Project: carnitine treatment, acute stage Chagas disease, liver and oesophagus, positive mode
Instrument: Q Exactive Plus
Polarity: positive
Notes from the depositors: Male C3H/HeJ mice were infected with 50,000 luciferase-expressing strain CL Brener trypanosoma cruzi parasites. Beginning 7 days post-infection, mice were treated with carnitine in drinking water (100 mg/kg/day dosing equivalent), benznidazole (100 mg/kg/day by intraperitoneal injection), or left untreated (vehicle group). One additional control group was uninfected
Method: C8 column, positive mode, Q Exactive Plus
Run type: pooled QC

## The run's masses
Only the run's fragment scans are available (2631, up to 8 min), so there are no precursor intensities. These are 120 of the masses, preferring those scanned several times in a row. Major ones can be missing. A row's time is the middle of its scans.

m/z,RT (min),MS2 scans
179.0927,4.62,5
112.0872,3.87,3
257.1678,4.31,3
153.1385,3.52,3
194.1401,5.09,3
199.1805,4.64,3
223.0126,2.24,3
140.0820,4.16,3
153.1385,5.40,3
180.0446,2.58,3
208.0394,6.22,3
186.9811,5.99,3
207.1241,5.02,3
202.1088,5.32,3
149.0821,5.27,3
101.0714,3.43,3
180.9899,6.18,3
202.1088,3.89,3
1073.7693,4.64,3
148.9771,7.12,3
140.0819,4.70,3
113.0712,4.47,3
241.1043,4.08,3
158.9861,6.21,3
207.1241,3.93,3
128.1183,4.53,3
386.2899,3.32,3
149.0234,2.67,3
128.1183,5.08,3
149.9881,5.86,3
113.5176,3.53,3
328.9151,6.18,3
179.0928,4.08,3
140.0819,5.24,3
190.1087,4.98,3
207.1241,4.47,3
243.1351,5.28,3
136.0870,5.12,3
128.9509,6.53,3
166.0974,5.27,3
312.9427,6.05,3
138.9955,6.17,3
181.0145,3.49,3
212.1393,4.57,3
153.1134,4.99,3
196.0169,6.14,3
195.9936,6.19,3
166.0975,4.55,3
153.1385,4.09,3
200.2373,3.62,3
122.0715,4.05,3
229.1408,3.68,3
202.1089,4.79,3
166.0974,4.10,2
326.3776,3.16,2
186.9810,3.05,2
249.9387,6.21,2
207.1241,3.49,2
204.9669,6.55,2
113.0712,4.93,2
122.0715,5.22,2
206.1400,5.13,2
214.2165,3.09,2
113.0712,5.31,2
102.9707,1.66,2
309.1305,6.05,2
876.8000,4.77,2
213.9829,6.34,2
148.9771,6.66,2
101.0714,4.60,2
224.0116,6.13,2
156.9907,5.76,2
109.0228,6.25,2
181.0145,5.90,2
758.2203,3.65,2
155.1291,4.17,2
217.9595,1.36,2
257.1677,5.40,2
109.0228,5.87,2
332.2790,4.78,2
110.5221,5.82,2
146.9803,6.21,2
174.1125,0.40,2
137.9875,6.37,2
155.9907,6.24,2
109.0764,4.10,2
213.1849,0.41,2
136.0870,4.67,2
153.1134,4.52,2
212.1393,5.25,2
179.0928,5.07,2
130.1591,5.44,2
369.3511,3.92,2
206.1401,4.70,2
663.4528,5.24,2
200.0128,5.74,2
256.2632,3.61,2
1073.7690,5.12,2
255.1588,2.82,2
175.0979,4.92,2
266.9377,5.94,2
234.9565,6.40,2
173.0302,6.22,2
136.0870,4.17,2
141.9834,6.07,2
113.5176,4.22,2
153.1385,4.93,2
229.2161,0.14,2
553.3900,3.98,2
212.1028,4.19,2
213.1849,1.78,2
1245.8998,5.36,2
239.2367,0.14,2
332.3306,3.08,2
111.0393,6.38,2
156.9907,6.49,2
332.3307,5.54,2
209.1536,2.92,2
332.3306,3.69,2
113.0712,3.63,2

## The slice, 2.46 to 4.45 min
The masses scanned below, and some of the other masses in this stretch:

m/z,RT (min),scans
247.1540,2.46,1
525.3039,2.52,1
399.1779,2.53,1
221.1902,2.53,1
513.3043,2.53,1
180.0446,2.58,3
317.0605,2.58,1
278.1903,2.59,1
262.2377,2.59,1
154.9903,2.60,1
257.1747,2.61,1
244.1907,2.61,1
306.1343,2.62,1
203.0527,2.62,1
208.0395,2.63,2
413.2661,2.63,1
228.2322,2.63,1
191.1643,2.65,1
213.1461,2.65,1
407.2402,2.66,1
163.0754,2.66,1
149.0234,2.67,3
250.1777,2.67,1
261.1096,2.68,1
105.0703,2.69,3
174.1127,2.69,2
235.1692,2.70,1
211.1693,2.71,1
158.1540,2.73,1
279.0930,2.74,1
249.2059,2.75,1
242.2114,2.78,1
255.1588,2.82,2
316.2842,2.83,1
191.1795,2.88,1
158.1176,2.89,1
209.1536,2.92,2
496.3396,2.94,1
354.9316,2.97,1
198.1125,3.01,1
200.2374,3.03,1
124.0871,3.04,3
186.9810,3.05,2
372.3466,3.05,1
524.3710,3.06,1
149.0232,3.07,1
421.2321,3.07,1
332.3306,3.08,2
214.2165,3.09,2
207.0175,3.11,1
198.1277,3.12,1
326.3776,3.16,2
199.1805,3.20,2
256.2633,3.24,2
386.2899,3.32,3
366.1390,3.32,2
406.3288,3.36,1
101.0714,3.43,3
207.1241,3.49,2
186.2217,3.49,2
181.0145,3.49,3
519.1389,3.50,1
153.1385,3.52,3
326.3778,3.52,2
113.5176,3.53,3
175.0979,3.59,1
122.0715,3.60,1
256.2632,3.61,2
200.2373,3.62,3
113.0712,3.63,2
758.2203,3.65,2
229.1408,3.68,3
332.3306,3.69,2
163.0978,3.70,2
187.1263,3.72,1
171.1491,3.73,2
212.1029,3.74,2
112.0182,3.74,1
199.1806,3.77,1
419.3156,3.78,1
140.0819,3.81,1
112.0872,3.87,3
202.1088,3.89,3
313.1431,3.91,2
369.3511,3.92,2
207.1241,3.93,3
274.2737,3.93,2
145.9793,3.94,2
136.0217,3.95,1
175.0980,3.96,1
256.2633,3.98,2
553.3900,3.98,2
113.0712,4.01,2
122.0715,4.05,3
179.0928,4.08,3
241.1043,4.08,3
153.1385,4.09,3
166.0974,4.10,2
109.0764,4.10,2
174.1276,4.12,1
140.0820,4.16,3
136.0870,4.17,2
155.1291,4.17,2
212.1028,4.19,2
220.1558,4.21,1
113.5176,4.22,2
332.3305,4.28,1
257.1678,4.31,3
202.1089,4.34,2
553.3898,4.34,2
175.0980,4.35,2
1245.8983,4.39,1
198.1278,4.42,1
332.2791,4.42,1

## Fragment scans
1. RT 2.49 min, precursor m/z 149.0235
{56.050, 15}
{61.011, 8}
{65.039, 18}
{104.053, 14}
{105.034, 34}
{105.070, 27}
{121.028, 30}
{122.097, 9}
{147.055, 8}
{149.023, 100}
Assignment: Mass differences fit CO to 121.028, CO2 to 105.034. By mass alone: 65.039 C5H5+.

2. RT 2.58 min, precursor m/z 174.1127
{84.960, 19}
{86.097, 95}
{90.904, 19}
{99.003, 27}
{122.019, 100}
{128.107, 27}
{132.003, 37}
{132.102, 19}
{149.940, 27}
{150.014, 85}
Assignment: Ion C8H16NO3+, likely [M+H]+ of C8H15NO3; structure open. Some main peaks are unassigned, so the spectrum may be mixed.

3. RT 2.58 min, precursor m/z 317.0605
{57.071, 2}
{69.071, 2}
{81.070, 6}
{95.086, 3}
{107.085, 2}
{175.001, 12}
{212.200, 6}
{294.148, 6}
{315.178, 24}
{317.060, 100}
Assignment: By mass alone: 107.085 C8H11+, 95.086 C7H11+, 81.070 C6H9+, 69.071 C5H9+, 57.071 C4H9+.

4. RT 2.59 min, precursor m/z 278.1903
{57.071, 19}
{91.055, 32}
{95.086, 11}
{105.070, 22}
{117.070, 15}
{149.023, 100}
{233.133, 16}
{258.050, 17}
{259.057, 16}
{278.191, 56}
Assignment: Composition C20H24N+; not identified further.

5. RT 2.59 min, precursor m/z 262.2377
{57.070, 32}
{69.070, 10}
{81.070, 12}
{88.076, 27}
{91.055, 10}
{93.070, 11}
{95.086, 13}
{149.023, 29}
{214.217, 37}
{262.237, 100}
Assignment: Tentative composition C14H32NO3+.
Peaks: 57.070 C4H9+; 69.070 C5H9+; 81.070 C6H9+; 88.076 C4H10NO+; 91.055 C7H7+; 93.070 C7H9+; 95.086 C7H11+; 214.217 C13H28NO+ loss of CH4O2; 262.237 precursor

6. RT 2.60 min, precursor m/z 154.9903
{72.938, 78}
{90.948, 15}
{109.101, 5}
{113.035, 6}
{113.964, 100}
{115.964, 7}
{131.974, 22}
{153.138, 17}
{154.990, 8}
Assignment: Likely iron adduct ion: FeC4H7N2O+.

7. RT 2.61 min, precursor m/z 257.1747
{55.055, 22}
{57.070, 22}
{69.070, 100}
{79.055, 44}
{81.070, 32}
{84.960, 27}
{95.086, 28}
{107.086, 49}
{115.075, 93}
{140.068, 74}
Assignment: Ion C14H25O4+, likely [M+H]+ of C14H24O4; structure open.
Peaks: 55.055 C4H7+; 57.070 C4H9+; 69.070 C5H9+; 79.055 C6H7+; 81.070 C6H9+; 95.086 C7H11+; 107.086 C8H11+; 115.075 C6H11O2+

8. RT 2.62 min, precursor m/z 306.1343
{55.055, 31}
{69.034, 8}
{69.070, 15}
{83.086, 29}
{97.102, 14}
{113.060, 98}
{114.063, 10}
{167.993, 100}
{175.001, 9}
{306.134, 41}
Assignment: Tentative composition C16H20NO5+. Another ion of the same compound would help confirm this.
Peaks: 55.055 C4H7+; 69.034 C4H5O+; 69.070 C5H9+; 83.086 C6H11+; 97.102 C7H13+; 113.060 C6H9O2+

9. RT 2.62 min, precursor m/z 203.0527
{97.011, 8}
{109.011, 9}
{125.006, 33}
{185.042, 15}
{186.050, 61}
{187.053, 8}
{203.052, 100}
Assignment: Tentatively Diphenylsulfoxide, [O-][S+](c1ccccc1)c1ccccc1 (C12H10OS, [M+H]+).
Possible structures for C12H10OS [M+H]+ (probability): Diphenylsulfoxide, [O-][S+](c1ccccc1)c1ccccc1 (64%); none of these (36%)
Peaks: 97.011 C5H5S+; 109.011 C6H5S+ loss of C6H6O; 125.006 C6H5OS+ loss of C6H6; 185.042 C12H9S+ loss of H2O; 186.050 C12H10S+•; 203.052 precursor

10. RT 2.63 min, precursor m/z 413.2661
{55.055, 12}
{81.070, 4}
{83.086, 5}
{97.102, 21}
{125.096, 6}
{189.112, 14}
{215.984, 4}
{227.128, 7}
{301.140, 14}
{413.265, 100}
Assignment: Tentative composition C24H38NaO4+.
Possible structures for C24H38O4 [M+Na]+ (probability): Diisooctyl phthalate, CC(C)CCCCCOC(=O)c1ccccc1C(=O)OCCCCCC(C)C (13%); Dioctyl Phthalate, CCCCCCCCOC(=O)c1ccccc1C(=O)OCCCCCCCC (5%); none of these (82%)
Peaks: 55.055 C4H7+; 81.070 C6H9+; 83.086 C6H11+; 97.102 C7H13+; 125.096 C8H13O+; 189.112 C9H17O4+; 227.128 C12H19O4+; 413.265 precursor

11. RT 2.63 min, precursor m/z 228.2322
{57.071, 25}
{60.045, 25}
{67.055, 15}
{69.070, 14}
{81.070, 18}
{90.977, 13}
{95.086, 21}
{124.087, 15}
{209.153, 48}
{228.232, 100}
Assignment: Ion C14H30NO+, likely [M+H]+ of C14H29NO; structure open.
Peaks: 57.071 C4H9+; 60.045 C2H6NO+; 67.055 C5H7+; 69.070 C5H9+; 81.070 C6H9+; 95.086 C7H11+; 228.232 precursor

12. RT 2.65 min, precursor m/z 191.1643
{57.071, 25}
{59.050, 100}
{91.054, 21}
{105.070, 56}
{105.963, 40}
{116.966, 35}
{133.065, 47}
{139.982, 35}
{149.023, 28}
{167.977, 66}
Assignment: Tentative composition C10H23O3+. Some main peaks are unassigned, so the spectrum may be mixed.

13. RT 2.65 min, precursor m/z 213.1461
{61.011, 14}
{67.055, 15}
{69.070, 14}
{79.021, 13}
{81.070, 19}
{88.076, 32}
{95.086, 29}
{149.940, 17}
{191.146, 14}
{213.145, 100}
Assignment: Not annotated.

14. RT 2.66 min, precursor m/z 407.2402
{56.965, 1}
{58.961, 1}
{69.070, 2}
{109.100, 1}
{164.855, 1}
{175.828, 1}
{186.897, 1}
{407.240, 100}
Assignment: Tentative composition C21H36NaO6+. This scan alone may not settle the call.

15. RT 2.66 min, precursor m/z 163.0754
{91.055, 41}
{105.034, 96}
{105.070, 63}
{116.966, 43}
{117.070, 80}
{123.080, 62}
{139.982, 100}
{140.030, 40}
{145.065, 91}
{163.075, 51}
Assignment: Mass differences fit H2O to 145.065, CH2O2 to 117.070. By mass alone: 123.080 C8H11O+, 117.070 C9H9+, 105.070 C8H9+, 91.055 C7H7+. Possible markers: 91.055 (benzyl or tropylium).

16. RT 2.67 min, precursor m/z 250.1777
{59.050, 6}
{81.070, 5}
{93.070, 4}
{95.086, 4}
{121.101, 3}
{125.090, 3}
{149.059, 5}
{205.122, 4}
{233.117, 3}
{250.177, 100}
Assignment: Composition C13H25NNaO2+; not identified further. Another ion of the same compound would help confirm this.
Peaks: 59.050 C3H7O+; 81.070 C6H9+; 93.070 C7H9+; 95.086 C7H11+; 121.101 C9H13+; 250.177 precursor

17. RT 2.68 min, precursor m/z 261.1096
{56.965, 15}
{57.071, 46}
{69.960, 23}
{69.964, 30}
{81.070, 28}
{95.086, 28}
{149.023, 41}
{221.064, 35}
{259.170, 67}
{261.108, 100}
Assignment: Composition C13H18NaO4+; not identified further. Another ion of the same compound would help confirm this.
Peaks: 57.071 C4H9+; 81.070 C6H9+; 95.086 C7H11+; 149.023 C8H5O3+; 261.108 precursor

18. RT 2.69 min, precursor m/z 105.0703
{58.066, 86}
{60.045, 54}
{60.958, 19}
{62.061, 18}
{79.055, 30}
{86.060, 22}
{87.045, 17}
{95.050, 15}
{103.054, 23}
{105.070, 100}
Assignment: Tentative composition C8H9+. This scan alone may not settle the call. Some main peaks are unassigned, so the spectrum may be mixed.

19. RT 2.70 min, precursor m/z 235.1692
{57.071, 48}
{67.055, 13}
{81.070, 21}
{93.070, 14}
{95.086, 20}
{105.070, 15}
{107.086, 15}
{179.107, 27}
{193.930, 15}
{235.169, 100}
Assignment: Formula only (level 4): C15H22O2, [M+H]+.
Peaks: 57.071 C4H9+; 67.055 C5H7+; 81.070 C6H9+; 93.070 C7H9+; 95.086 C7H11+; 105.070 C8H9+; 107.086 C8H11+; 179.107 C11H15O2+ loss of C4H8; 235.169 precursor

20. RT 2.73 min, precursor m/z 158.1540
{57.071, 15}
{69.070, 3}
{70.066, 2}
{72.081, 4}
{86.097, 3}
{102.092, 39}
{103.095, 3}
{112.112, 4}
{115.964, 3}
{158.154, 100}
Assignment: Ion C9H20NO+, likely [M+H]+ of C9H19NO; structure open.
Possible structures for C9H19NO [M+H]+ (probability): N,N-dibutylformamide, CCCCN(C=O)CCCC (12%); N-(2-methylpropyl)pentanamide, CCCCC(=O)NCC(C)C (4%); none of these (84%)
Peaks: 57.071 C4H9+; 69.070 C5H9+ loss of C4H11NO; 70.066 C4H8N+ loss of C5H12O; 72.081 C4H10N+ loss of C5H10O; 86.097 C5H12N+ loss of C4H8O; 102.092 C5H12NO+ loss of C4H8; 112.112 C7H14N+ loss of C2H6O; 158.154 precursor

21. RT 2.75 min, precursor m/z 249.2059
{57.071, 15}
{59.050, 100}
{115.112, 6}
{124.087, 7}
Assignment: Ion C13H29O4+, likely [M+H]+ of C13H28O4; structure open.
Possible structures for C13H28O4 [M+H]+ (probability): Tri(propylene glycol) butyl ether, CCCCOCC(C)OCC(C)OCC(C)O (11%); 2-[2-(2-butoxypropoxy)propoxy]propan-1-ol, CCCCOC(C)COC(C)COC(C)CO (4%); 3-[3-(3-butoxypropoxy)propoxy]propan-1-ol, CCCCOCCCOCCCOCCCO (3%); none of these (82%)
Peaks: 57.071 C4H9+; 59.050 C3H7O+; 115.112 C7H15O+

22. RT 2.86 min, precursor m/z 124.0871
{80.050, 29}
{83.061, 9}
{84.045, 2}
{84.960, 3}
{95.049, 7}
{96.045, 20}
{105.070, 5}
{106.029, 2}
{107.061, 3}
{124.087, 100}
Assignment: Composition C6H10N3+; not identified further. Possibly formed in the source.
Peaks: 80.050 C5H6N+ loss of CH4N2; 83.061 C4H7N2+ loss of C2H3N; 107.061 C6H7N2+ loss of NH3; 124.087 precursor

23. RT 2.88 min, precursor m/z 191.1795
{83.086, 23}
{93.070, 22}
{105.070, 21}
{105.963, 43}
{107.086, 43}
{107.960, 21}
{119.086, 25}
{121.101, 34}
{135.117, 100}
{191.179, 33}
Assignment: Composition C14H23+; not identified further. Possibly formed in the source.
Peaks: 83.086 C6H11+; 93.070 C7H9+ loss of C7H14; 105.070 C8H9+ loss of C6H14; 107.086 C8H11+ loss of C6H12; 119.086 C9H11+ loss of C5H12; 121.101 C9H13+ loss of C5H10; 135.117 C10H15+ loss of C4H8; 191.179 precursor

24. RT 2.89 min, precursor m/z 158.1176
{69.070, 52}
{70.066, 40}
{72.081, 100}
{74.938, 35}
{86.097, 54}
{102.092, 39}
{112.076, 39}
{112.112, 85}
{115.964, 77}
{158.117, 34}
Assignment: Ion C8H16NO2+, likely [M+H]+ of C8H15NO2; structure open.
Peaks: 69.070 C5H9+ loss of C3H7NO2; 70.066 C4H8N+ loss of C4H8O2; 72.081 C4H10N+ loss of C4H6O2; 86.097 C5H12N+ loss of C3H4O2; 102.092 C5H12NO+ loss of C3H4O; 112.076 C6H10NO+ loss of C2H6O; 112.112 C7H14N+ loss of CH2O2; 158.117 precursor

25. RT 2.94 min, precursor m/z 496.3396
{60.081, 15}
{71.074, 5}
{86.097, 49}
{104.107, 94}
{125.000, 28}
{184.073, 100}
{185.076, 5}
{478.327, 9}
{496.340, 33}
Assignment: lysophosphatidylcholine; LPC 16:0; C24H50NO7P; [M+H]+. Branching and the place of the chain on the backbone are not determined.
Peaks: 60.081 C3H10N+; 86.097 C5H12N+; 104.107 C5H14NO+; 125.000 C2H6O4P+; 184.073 C5H15NO4P+; 496.340 precursor

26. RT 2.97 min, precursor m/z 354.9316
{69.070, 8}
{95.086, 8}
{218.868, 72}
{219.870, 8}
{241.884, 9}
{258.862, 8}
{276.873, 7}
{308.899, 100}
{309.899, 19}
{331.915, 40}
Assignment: Reads as inorganic or metal-containing ion.

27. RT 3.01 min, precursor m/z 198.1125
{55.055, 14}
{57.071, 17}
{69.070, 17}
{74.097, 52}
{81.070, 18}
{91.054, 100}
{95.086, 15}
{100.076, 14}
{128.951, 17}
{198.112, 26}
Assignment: Composition C10H16NO3+; not identified further.
Peaks: 55.055 C4H7+; 57.071 C4H9+; 69.070 C5H9+; 81.070 C6H9+; 91.054 C7H7+; 95.086 C7H11+; 198.112 precursor

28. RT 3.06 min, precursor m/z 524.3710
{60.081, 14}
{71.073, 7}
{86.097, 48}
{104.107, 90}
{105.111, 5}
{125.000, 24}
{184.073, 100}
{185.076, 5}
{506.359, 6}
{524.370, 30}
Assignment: [M+H]+ of LPC 18:0, C26H54NO7P (rule-based lipid annotation).
Peaks: 60.081 C3H10N+; 86.097 C5H12N+; 104.107 C5H14NO+; 125.000 C2H6O4P+; 184.073 C5H15NO4P+; 506.359 C26H53NO6P+ loss of H2O; 524.370 precursor

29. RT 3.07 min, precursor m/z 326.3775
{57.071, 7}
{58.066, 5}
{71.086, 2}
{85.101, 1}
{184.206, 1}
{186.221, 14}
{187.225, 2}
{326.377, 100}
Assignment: [M]+ of C22H48N: Didecyl-dimethylammonium, CCCCCCCCCC[N+](C)(C)CCCCCCCCCC, or an isomer much like it.
Peaks: 57.071 C4H9+; 58.066 C3H8N+; 71.086 C5H11+; 85.101 C6H13+; 184.206 C12H26N+; 186.221 C12H28N+; 326.377 precursor

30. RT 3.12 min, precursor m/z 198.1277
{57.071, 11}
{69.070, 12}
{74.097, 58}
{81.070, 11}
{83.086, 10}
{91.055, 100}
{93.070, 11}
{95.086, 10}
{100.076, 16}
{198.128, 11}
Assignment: Composition C14H16N+; not identified further.
Peaks: 57.071 C4H9+; 69.070 C5H9+; 81.070 C6H9+; 83.086 C6H11+; 91.055 C7H7+; 93.070 C7H9+; 95.086 C7H11+; 198.128 precursor

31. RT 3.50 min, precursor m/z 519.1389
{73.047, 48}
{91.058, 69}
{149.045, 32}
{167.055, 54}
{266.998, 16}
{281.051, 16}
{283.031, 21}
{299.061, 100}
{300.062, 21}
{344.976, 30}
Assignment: By mass alone: 149.045 C5H9O5+.

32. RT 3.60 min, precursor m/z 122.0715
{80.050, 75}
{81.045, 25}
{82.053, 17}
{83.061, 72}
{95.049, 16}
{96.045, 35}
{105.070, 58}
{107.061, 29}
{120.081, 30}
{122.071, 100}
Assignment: Tentative composition C6H8N3+.

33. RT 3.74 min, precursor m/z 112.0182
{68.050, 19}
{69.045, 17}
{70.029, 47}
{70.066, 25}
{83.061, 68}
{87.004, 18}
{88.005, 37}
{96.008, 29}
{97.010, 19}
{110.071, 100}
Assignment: Unknown.

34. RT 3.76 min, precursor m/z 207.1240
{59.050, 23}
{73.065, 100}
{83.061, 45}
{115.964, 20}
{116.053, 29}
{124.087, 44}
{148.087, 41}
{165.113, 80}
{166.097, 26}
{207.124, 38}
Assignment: Tentative composition C10H15N4O+.
Peaks: 59.050 C3H7O+; 73.065 C4H9O+; 83.061 C4H7N2+; 124.087 C6H10N3+ loss of C4H5NO; 148.087 C8H10N3+ loss of C2H5NO; 165.113 C8H13N4+ loss of C2H2O; 166.097 C8H12N3O+ loss of C2H3N; 207.124 precursor

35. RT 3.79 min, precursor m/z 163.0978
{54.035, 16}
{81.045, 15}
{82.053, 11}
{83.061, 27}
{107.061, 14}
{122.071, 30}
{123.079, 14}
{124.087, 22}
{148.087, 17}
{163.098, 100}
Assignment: Composition C8H11N4+; not identified further.
Peaks: 54.035 C3H4N+; 81.045 C4H5N2+ loss of C4H6N2; 83.061 C4H7N2+ loss of C4H4N2; 107.061 C6H7N2+ loss of C2H4N2; 122.071 C6H8N3+ loss of C2H3N; 123.079 C6H9N3+•; 124.087 C6H10N3+ loss of C2HN; 163.098 precursor

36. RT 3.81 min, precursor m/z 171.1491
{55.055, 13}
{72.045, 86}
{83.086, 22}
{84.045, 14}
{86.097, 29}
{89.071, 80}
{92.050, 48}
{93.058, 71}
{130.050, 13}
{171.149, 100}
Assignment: Ion C9H19N2O+, likely [M+H]+ of C9H18N2O; structure open.
Possible structures for C9H18N2O [M+H]+ (probability): 3-Cyclohexyl-1,1-dimethylurea, CN(C)C(=O)NC1CCCCC1 (36%); none of these (64%)
Peaks: 55.055 C4H7+; 72.045 C3H6NO+ loss of C6H13N; 83.086 C6H11+ loss of C3H8N2O; 84.045 C4H6NO+ loss of C5H13N; 86.097 C5H12N+ loss of C4H7NO; 89.071 C3H9N2O+ loss of C6H10; 92.050 C6H6N+; 93.058 C6H7N+•; 171.149 precursor

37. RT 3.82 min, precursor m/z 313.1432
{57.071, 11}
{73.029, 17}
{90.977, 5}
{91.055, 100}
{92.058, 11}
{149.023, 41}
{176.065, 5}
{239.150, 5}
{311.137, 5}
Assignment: [M+H]+ of C19H20O4: Benzyl butyl phthalate, CCCCOC(=O)c1ccccc1C(=O)OCc1ccccc1, or an isomer much like it. Class: Benzene and substituted derivatives.
Possible structures for C19H20O4 [M+H]+ (probability): Benzyl butyl phthalate, CCCCOC(=O)c1ccccc1C(=O)OCc1ccccc1 (45%); none of these (55%)
Peaks: 57.071 C4H9+; 73.029 C3H5O2+; 91.055 C7H7+; 149.023 C8H5O3+

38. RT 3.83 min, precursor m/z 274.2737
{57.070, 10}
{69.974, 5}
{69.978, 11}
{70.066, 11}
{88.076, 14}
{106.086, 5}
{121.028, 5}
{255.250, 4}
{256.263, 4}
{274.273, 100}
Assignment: Ion C16H36NO2+, likely [M+H]+ of C16H35NO2; structure open.
Possible structures (probability): Lauryldiethanolamine, CCCCCCCCCCCCN(CCO)CCO as [M+H]+ (39%); Palmitic acid, CCCCCCCCCCCCCCCC(=O)O as [M+NH4]+ (11%); none of these (50%)
Peaks: 57.070 C4H9+; 70.066 C4H8N+; 88.076 C4H10NO+; 106.086 C4H12NO2+; 256.263 C16H34NO+ loss of H2O; 274.273 precursor

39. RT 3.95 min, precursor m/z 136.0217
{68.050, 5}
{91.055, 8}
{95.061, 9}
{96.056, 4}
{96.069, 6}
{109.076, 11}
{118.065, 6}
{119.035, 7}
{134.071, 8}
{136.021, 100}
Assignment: Tentative composition C7H6NS+. The call may need more than this one scan.

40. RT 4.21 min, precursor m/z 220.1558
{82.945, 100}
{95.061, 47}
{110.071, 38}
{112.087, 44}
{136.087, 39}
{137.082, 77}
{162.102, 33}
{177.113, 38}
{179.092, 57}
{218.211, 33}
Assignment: By mass alone: 136.087 C7H10N3+, 112.087 C5H10N3+, 110.071 C5H8N3+, 95.061 C5H7N2+. Possible markers: 110.071 (histidine immonium).

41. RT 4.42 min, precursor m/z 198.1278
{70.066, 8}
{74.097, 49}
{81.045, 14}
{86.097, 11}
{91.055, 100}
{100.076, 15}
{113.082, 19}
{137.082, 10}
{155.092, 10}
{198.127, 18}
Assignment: Composition C14H16N+; not identified further.

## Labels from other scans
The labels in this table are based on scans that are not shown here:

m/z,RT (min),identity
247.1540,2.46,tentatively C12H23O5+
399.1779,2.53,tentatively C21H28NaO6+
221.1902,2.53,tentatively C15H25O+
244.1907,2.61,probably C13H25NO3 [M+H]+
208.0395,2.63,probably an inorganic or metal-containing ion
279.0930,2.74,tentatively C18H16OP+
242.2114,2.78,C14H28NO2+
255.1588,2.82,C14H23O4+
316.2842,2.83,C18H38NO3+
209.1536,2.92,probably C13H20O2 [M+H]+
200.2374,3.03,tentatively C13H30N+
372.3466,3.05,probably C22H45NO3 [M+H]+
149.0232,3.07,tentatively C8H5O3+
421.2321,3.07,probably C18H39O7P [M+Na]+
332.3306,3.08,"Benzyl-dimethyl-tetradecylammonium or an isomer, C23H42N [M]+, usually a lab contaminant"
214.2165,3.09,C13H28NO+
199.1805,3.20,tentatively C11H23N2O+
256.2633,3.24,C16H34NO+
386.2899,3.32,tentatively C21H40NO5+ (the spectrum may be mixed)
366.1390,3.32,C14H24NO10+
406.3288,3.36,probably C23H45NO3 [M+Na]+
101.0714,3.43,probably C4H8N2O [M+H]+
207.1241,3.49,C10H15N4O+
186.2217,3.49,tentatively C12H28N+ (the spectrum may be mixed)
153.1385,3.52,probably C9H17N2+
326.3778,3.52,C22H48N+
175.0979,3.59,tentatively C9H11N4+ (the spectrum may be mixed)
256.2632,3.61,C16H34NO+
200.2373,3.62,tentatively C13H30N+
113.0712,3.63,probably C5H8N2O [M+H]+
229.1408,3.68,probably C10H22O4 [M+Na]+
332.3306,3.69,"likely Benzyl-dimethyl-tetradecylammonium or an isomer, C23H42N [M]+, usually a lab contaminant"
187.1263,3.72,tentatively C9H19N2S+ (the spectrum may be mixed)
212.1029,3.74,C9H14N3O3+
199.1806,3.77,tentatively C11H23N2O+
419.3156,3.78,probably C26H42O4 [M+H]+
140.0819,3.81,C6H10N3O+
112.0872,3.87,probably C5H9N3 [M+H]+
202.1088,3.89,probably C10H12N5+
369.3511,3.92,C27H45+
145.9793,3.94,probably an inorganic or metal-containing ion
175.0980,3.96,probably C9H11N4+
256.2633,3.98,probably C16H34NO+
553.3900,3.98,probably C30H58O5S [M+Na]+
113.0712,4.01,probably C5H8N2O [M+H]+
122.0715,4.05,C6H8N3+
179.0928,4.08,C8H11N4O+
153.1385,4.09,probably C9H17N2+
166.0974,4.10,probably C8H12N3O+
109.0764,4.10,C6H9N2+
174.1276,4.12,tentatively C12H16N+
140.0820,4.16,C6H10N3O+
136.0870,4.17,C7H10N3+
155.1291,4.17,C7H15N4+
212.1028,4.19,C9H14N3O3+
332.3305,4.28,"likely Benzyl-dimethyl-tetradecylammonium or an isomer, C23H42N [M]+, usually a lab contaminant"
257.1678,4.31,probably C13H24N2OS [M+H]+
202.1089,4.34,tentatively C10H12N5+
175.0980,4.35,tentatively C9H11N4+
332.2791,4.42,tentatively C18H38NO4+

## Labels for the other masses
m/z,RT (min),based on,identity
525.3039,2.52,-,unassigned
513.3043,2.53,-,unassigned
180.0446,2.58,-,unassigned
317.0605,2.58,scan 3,unassigned
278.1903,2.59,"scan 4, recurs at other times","probably C20H24N+ (perhaps background, or a peak's tail)"
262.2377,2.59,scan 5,tentatively C14H32NO3+
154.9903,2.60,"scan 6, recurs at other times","probably an iron adduct ion (perhaps background, or a peak's tail)"
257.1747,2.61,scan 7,probably C14H24O4 [M+H]+
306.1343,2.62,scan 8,tentatively C16H20NO5+
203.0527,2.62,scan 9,"tentatively Diphenylsulfoxide, C12H10OS [M+H]+, usually a lab contaminant"
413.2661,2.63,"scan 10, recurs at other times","tentatively C24H38NaO4+ (perhaps background, or a peak's tail)"
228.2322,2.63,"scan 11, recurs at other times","probably C14H29NO [M+H]+ (perhaps background, or a peak's tail)"
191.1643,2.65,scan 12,tentatively C10H23O3+ (the spectrum may be mixed)
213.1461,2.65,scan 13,unassigned
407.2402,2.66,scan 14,tentatively C21H36NaO6+
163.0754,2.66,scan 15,unassigned
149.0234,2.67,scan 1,unassigned
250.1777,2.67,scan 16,probably C13H25NNaO2+
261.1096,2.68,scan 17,probably C13H18NaO4+
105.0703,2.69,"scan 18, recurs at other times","tentatively C8H9+ (the spectrum may be mixed) (perhaps background, or a peak's tail)"
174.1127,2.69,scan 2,probably C8H15NO3 [M+H]+ (the spectrum may be mixed)
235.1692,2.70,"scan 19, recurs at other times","probably C15H22O2 [M+H]+ (perhaps background, or a peak's tail)"
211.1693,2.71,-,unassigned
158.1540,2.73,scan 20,probably C9H19NO [M+H]+
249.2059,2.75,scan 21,probably C13H28O4 [M+H]+
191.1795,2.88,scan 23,C14H23+
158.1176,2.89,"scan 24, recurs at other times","probably C8H15NO2 [M+H]+ (perhaps background, or a peak's tail)"
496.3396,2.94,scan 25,"LPC 16:0, C24H50NO7P [M+H]+"
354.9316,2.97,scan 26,probably an inorganic or metal-containing ion
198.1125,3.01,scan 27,C10H16NO3+
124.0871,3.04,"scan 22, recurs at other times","C6H10N3+ (perhaps background, or a peak's tail)"
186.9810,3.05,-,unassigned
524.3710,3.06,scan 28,"LPC 18:0, C26H54NO7P [M+H]+"
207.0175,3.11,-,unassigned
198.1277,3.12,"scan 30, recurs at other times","C14H16N+ (perhaps background, or a peak's tail)"
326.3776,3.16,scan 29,"Didecyl-dimethylammonium or an isomer, C22H48N [M]+, usually a lab contaminant"
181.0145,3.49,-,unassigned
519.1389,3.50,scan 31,unassigned
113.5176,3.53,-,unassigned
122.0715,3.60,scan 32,tentatively C6H8N3+
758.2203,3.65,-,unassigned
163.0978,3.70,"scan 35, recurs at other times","C8H11N4+ (perhaps background, or a peak's tail)"
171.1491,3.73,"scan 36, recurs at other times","probably C9H18N2O [M+H]+ (perhaps background, or a peak's tail)"
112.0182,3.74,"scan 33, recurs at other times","unassigned (perhaps background, or a peak's tail)"
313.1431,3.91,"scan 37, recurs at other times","Benzyl butyl phthalate or an isomer, C19H20O4 [M+H]+, usually a lab contaminant (perhaps background, or a peak's tail)"
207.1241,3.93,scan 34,tentatively C10H15N4O+
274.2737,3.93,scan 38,probably C16H35NO2 [M+H]+
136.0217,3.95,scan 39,tentatively C7H6NS+
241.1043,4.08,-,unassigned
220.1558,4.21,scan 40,unassigned
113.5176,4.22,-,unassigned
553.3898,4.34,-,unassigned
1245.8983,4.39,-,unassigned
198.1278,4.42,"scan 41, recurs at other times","probably C14H16N+ (perhaps background, or a peak's tail)"